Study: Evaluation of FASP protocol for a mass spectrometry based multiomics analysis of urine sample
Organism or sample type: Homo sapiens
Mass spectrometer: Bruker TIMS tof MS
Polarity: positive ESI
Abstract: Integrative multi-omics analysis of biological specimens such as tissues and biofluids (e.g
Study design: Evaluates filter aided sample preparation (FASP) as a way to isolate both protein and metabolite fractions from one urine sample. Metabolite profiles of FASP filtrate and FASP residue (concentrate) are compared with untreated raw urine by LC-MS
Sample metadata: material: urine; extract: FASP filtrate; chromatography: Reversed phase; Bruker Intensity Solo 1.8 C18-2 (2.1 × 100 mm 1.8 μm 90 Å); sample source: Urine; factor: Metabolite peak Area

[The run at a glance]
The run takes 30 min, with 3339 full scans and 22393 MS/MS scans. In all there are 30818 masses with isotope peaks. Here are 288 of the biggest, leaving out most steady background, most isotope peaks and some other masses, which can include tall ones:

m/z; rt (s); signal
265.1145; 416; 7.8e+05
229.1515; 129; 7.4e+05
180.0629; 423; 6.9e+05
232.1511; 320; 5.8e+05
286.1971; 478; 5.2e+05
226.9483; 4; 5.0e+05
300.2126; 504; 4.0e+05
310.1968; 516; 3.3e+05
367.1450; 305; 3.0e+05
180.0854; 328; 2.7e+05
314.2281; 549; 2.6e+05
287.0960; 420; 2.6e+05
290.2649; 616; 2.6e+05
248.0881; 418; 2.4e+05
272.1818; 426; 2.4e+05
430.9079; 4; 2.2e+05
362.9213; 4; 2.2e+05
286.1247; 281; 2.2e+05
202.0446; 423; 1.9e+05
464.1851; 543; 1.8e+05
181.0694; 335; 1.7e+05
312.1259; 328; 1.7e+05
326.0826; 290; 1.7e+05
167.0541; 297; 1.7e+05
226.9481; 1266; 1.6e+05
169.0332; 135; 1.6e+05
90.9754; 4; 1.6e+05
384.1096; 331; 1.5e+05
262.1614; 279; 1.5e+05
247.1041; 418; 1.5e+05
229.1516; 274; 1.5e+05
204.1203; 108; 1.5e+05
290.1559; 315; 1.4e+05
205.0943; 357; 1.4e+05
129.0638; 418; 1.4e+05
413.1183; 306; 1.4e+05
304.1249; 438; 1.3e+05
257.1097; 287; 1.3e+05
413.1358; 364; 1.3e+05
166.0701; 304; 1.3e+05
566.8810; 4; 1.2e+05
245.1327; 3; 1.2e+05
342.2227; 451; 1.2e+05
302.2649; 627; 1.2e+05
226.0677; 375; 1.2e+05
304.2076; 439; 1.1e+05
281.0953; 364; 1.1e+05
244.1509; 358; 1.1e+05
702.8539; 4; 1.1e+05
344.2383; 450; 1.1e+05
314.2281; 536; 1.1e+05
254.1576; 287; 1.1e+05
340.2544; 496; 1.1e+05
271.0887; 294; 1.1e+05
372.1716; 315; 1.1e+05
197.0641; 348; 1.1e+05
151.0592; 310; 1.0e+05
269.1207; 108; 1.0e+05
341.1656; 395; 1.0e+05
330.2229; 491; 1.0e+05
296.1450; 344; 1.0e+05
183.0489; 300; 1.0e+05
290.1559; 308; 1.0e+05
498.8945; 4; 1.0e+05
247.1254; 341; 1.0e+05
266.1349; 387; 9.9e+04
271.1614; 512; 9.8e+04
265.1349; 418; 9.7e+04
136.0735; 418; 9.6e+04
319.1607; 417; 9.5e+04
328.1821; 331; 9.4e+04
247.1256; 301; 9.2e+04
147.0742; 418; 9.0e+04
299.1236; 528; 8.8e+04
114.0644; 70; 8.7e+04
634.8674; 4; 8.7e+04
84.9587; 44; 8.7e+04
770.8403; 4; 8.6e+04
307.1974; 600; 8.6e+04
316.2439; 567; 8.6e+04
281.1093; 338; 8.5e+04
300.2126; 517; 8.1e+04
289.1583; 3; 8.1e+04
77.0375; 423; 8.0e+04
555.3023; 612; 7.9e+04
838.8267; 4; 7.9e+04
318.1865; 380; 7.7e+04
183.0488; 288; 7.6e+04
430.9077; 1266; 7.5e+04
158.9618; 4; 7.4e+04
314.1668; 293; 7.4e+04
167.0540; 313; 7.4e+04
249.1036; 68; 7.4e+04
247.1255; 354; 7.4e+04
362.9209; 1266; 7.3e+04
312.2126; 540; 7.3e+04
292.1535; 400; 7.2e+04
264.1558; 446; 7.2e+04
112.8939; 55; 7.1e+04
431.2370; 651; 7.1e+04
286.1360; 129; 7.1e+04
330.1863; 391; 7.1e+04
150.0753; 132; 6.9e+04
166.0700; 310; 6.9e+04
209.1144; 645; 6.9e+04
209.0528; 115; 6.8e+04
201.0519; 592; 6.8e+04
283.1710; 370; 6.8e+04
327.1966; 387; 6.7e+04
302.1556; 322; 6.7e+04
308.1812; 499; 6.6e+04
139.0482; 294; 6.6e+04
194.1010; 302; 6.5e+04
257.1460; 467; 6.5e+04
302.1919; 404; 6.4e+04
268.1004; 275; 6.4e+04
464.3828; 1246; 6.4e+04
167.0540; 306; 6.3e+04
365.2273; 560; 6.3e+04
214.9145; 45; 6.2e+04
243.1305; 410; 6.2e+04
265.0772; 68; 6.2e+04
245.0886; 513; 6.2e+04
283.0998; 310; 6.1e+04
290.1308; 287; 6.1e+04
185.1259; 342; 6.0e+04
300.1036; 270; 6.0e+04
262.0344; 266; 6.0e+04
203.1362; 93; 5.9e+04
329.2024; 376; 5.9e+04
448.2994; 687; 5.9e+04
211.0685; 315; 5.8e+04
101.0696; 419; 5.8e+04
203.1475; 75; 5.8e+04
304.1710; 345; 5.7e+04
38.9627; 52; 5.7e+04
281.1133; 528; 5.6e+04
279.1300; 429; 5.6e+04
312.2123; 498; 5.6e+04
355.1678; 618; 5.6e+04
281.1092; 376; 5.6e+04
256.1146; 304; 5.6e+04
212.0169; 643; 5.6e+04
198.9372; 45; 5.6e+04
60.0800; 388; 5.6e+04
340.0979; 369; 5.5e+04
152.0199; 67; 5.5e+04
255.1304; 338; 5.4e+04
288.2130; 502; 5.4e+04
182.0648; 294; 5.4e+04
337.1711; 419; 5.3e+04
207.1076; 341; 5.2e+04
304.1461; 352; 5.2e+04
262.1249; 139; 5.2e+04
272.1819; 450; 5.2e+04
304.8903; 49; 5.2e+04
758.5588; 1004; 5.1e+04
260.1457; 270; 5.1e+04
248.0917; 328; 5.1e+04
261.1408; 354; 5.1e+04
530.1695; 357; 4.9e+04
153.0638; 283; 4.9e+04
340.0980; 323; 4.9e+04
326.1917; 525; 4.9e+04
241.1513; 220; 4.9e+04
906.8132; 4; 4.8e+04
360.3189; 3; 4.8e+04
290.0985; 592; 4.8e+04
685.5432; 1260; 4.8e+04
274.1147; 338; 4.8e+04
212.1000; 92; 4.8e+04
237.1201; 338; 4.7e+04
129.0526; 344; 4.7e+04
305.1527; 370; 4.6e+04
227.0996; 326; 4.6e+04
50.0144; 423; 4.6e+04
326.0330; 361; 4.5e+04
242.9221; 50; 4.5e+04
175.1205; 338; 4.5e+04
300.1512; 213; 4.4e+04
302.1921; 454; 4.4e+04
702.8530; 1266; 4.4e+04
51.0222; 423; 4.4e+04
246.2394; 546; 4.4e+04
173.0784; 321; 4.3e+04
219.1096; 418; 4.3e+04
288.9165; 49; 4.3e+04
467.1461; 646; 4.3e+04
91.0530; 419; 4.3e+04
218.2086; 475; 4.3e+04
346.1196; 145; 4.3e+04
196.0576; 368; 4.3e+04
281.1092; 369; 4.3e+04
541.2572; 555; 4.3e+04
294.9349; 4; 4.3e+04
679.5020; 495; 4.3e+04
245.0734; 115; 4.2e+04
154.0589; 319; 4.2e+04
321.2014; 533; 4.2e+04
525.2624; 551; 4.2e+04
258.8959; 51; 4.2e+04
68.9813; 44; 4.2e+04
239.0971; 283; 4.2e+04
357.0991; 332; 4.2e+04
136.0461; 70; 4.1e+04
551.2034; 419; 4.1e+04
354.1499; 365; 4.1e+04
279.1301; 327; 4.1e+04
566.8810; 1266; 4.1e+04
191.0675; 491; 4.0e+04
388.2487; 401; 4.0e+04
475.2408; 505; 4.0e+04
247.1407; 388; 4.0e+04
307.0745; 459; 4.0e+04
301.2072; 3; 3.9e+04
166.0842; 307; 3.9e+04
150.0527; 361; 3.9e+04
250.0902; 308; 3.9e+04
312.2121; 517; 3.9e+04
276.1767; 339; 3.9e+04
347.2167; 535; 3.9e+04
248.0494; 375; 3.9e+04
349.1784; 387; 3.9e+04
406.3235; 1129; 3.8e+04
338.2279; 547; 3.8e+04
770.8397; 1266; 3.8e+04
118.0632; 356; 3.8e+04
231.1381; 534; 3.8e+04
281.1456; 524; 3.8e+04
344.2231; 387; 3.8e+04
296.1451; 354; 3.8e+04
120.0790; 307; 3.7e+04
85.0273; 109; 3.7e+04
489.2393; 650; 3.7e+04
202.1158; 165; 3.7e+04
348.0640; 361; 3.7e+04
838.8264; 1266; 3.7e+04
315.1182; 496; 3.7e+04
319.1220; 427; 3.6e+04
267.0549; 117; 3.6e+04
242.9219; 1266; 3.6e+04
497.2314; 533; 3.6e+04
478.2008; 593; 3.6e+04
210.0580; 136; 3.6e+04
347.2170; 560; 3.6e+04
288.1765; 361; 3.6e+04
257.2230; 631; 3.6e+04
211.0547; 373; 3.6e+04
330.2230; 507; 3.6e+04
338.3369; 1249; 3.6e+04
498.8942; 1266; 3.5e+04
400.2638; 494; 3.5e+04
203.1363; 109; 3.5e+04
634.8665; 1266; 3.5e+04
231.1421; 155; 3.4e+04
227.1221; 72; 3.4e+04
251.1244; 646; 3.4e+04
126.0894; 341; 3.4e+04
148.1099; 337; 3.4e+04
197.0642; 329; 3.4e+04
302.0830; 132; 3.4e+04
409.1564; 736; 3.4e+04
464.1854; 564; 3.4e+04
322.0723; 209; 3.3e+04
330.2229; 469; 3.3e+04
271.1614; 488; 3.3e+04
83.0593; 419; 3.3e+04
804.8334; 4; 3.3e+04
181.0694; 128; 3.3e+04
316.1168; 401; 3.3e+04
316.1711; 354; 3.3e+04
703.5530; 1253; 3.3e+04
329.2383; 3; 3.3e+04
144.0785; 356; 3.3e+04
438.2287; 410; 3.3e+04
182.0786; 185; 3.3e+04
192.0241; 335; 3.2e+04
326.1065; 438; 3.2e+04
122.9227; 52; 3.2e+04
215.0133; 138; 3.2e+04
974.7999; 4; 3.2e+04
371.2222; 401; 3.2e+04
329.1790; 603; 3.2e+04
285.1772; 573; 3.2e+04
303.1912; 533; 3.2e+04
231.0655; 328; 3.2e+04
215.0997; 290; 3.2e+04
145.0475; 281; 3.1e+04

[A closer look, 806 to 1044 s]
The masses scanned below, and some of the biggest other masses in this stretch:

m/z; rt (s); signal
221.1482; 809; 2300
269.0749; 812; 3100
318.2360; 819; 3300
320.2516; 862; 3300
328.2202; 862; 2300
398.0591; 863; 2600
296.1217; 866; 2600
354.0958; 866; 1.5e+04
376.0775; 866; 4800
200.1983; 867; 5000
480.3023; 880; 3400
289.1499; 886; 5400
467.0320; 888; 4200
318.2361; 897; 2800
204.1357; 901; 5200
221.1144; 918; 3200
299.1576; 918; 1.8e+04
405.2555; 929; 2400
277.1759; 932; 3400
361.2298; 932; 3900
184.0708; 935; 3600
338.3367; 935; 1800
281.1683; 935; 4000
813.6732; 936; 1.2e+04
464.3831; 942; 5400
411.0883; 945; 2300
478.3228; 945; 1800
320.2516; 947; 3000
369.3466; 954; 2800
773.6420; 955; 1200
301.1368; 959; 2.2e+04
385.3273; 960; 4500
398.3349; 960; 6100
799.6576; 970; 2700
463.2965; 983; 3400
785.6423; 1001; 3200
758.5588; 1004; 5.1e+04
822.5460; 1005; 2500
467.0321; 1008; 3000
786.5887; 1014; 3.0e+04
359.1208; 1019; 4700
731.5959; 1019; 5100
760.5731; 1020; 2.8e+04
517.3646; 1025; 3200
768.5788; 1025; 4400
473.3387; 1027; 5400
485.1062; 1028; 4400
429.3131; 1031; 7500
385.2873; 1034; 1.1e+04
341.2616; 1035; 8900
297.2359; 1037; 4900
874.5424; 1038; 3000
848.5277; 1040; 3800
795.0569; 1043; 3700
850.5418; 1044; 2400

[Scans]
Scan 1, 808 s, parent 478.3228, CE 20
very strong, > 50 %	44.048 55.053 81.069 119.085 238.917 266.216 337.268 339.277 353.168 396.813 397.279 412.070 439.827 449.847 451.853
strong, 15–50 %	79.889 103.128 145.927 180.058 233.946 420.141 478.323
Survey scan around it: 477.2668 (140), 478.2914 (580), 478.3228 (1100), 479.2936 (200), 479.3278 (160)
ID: Small ions: 55.053 C4H7+, 44.048 C2H6N+.

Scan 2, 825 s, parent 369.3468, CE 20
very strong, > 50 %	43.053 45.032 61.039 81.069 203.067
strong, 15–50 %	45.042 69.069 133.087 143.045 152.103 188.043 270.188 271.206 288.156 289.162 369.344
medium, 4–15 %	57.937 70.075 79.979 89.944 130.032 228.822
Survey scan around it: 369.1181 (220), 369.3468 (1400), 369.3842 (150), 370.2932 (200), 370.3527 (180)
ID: Small ions: 69.069 C5H9+, 45.032 C2H5O+, 43.053 C3H7+.

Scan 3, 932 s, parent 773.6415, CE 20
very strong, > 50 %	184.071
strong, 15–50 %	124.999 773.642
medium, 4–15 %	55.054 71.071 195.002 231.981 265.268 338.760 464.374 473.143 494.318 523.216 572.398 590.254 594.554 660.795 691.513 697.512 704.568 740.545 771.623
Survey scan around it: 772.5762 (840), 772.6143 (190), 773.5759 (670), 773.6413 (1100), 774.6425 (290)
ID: Ion formula probably C44H90N2O6P+. The spectrum may be mixed.
Fragment ions: 773.642 = C44H90N2O6P+ precursor; 594.554 = C41H72NO+; 184.071 = C5H15NO4P+; 55.054 = C4H7+

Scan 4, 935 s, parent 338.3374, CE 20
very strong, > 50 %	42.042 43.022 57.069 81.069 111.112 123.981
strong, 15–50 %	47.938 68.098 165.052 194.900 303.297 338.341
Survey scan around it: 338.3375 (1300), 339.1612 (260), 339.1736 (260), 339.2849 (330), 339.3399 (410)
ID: Ion formula probably C22H44NO+. This scan alone may not settle the call. Much of the strong signal is not assigned to this ion.

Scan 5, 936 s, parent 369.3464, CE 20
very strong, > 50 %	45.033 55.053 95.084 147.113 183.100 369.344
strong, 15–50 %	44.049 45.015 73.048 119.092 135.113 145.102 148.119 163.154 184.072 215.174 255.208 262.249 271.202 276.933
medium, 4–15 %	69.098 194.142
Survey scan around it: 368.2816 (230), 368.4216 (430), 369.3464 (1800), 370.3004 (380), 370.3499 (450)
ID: Small ions: 163.154 C6H19N4O+, 55.053 C4H7+, 45.033 C2H5O+, 44.049 C2H6N+. Formula candidates: C22H45N2O2+, score 0.39.

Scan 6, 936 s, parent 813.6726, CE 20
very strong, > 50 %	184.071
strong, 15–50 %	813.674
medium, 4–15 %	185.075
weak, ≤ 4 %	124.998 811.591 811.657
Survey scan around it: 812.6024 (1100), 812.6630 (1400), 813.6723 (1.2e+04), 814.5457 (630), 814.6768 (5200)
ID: Probably SM 42:2;O2, C47H93N2O6P, as [M+H]+. This scan alone may not settle the call.
Fragment ions: 813.674 = C47H94N2O6P+ precursor; 184.071 = C5H15NO4P+

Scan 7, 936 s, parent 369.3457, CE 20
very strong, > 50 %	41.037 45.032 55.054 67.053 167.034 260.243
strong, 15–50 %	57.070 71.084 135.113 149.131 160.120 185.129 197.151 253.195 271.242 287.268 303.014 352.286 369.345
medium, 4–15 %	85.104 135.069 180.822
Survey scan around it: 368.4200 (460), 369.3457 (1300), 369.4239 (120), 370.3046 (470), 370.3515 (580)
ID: Formula candidates: C22H45N2O2+, score 0.57. Top candidate: [M+H]+ of C22H44N2O2. Under C22H45N2O2+: assigned product ions: 287.268 C16H35N2O2+, 197.151 C12H21O2+, 149.131 C11H17+, 135.113 C5H15N2O2+, 71.084 C5H11+, 67.053 C5H7+, 57.070 C4H9+, 55.054 C4H7+, 45.032 C2H5O+, 41.037 C3H5+.

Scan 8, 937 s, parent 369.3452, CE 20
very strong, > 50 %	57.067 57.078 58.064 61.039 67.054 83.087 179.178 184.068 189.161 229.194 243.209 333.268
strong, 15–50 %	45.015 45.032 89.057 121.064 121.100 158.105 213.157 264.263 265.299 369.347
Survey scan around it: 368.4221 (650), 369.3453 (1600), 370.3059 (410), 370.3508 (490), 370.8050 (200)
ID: Small ions: 83.087 C6H11+, 58.064 C3H8N+, 45.032 C2H5O+. Formula candidates: C22H45N2O2+, score 0.32.

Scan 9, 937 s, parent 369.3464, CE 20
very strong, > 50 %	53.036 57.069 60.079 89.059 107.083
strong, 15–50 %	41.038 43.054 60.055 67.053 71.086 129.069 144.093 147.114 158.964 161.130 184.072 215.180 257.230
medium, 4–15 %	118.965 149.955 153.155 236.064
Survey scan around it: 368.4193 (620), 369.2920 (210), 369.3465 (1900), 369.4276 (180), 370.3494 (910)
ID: Small ions: 89.059 C4H9O2+, 71.086 C5H11+, 60.079 C3H10N+, 57.069 C4H9+, 43.054 C3H7+, 41.038 C3H5+. Possible markers: 89.059 (polyethylene glycol unit).

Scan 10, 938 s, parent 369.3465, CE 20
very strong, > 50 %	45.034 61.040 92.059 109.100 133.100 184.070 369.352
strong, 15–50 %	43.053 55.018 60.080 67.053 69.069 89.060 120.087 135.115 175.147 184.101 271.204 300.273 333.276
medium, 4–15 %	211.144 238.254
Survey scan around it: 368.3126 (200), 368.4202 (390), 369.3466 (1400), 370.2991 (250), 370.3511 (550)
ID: Small ions: 89.060 C4H9O2+, 69.069 C5H9+, 60.080 C3H10N+, 55.018 C3H3O+, 45.034 C2H5O+, 43.053 C3H7+. Possible markers: 89.060 (polyethylene glycol unit).

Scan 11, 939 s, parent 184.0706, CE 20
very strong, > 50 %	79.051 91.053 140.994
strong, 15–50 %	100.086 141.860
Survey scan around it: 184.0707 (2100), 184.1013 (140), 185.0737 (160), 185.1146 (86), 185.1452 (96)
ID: Composition C5H15NO4P+; not identified further. Possibly formed in the source. Much of the strong signal is not assigned to this ion.

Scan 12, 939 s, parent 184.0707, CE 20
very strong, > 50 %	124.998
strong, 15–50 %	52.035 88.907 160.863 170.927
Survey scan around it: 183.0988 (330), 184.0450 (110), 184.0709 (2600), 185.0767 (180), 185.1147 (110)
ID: Composition C5H15NO4P+; not identified further. Possibly formed in the source. Much of the strong signal is not assigned to this ion.

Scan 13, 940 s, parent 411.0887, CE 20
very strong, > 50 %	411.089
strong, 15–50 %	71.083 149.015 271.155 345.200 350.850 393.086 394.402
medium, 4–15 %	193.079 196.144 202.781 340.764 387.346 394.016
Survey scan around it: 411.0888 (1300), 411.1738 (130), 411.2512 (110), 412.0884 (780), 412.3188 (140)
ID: Small ions: 71.083 C5H11+.

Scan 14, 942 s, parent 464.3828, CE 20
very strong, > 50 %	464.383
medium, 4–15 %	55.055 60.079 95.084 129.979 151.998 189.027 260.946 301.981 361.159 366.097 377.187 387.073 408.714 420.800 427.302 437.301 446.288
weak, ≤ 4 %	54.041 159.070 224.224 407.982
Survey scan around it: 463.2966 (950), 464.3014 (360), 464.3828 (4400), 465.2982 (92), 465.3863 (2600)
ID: Small ions: 60.079 C3H10N+, 55.055 C4H7+.

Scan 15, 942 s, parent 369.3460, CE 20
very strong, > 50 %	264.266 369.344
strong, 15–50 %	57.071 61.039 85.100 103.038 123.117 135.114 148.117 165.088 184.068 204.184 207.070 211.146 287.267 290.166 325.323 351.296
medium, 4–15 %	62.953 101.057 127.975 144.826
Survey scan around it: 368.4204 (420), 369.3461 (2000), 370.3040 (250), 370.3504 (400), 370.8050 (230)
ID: Small ions: 103.038 C4H7O3+, 85.100 C6H13+, 57.071 C4H9+.

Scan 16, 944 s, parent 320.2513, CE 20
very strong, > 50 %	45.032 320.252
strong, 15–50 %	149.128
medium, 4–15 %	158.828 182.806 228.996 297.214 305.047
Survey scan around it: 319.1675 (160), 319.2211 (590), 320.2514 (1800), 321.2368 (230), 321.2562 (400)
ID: Small ions: 45.032 C2H5O+. Formula candidates: C15H34N3O4+, score 0.10.

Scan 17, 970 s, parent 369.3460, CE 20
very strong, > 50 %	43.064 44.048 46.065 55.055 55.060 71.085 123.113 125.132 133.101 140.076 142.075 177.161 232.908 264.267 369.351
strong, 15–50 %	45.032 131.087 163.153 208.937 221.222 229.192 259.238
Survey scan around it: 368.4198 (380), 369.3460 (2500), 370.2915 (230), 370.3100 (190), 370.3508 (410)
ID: Ion formula probably C27H45+. This scan alone may not settle the call. Much of the strong signal is not assigned to this ion.

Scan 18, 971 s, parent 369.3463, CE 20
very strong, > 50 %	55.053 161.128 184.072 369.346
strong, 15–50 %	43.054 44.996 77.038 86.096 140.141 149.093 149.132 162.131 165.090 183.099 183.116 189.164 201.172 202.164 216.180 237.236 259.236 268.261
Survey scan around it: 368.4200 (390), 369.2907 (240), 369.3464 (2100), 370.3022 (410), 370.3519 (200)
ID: Small ions: 86.096 C5H12N+, 55.053 C4H7+, 43.054 C3H7+.

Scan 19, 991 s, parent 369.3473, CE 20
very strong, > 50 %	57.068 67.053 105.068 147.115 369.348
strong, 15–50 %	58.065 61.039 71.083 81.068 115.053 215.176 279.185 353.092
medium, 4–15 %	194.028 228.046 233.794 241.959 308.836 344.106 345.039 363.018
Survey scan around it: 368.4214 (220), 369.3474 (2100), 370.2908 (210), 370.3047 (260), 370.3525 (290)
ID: Ion formula probably C27H45+. This scan alone may not settle the call.
Fragment ions: 369.348 = C27H45+ precursor; 215.176 = C16H23+ loss of C11H22; 147.115 = C11H15+; 115.053 = C9H7+; 105.068 = C8H9+; 81.068 = C6H9+; 71.083 = C5H11+; 67.053 = C5H7+; 57.068 = C4H9+

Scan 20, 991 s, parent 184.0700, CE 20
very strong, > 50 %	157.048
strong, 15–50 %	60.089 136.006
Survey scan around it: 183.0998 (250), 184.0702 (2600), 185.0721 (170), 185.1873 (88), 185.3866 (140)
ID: Ion formula probably C5H15NO4P+. Possibly formed in the source.

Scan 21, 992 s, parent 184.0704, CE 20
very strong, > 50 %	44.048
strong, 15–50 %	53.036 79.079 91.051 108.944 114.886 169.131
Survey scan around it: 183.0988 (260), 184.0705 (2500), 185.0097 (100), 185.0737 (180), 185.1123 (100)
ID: Ion formula probably C5H15NO4P+. Possibly formed in the source.

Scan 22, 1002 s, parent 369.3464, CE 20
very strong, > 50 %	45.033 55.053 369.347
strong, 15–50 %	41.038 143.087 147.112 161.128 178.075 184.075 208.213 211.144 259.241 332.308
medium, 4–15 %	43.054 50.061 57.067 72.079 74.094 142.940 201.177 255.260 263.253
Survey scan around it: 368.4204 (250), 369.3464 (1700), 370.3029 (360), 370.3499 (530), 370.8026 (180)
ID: Small ions: 74.094 C4H12N+, 72.079 C4H10N+, 55.053 C4H7+, 45.033 C2H5O+, 43.054 C3H7+, 41.038 C3H5+.

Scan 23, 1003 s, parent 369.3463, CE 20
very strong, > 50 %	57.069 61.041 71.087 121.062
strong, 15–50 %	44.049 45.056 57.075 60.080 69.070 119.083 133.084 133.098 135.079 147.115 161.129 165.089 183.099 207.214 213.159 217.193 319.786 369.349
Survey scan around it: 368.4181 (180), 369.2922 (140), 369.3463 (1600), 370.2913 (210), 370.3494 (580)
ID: Small ions: 71.087 C5H11+, 69.070 C5H9+, 60.080 C3H10N+, 57.069 C4H9+, 44.049 C2H6N+. Formula candidates: C22H45N2O2+, score 0.49.

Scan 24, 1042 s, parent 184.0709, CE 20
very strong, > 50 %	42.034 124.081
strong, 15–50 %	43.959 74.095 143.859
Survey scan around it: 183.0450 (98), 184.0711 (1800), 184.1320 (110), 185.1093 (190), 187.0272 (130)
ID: Ion formula probably C7H10N3O3+. This scan alone may not settle the call. Much of the strong signal is not assigned to this ion.

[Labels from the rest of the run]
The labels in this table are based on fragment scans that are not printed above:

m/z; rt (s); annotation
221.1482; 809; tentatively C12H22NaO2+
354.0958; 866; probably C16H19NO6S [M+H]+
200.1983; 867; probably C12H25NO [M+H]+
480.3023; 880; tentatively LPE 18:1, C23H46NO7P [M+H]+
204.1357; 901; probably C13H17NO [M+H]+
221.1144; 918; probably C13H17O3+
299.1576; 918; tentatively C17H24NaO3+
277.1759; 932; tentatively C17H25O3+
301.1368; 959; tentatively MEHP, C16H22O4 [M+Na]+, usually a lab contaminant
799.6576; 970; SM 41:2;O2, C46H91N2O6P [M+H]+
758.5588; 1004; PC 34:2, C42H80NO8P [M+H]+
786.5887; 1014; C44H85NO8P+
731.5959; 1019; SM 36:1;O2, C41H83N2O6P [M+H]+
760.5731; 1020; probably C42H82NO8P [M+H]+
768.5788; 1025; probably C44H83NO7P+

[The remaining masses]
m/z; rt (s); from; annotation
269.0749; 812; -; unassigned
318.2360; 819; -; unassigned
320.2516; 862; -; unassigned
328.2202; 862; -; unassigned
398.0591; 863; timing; probably [M+2Na-H]+ of the molecule that gives 354.0958 (C16H19NO6S)
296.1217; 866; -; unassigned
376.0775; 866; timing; probably [M+Na]+ of the molecule that gives 354.0958 (C16H19NO6S)
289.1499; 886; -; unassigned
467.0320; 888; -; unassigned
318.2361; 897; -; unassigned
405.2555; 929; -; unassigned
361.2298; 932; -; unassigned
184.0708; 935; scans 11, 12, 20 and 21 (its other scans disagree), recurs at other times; probably C5H15NO4P+ (the spectrum may be mixed) (perhaps background, or a peak's tail)
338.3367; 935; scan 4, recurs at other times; tentatively C22H44NO+ (the spectrum may be mixed) (perhaps background, or a peak's tail)
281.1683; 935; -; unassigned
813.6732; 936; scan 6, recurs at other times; likely SM 42:2;O2, C47H93N2O6P [M+H]+ (perhaps background, or a peak's tail)
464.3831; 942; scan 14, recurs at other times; unassigned (perhaps background, or a peak's tail)
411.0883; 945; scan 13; unassigned
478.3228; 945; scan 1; unassigned
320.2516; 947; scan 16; unassigned
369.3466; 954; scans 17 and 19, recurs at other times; tentatively C27H45+ (the spectrum may be mixed) (perhaps background, or a peak's tail)
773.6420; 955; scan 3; tentatively C44H90N2O6P+ (the spectrum may be mixed)
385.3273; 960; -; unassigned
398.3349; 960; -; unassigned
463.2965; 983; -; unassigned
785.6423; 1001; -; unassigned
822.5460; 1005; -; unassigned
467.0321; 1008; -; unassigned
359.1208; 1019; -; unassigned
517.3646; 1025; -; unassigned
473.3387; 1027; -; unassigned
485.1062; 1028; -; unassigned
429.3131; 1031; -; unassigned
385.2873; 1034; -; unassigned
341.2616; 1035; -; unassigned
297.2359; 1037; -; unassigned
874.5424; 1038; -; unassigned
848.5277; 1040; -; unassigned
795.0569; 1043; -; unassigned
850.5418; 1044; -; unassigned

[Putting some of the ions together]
- At 866 s, 3 masses probably come from one molecule, C16H19NO6S: 354.0958 [M+H]+, 376.0775 [M+Na]+ and 398.0591 [M+2Na-H]+.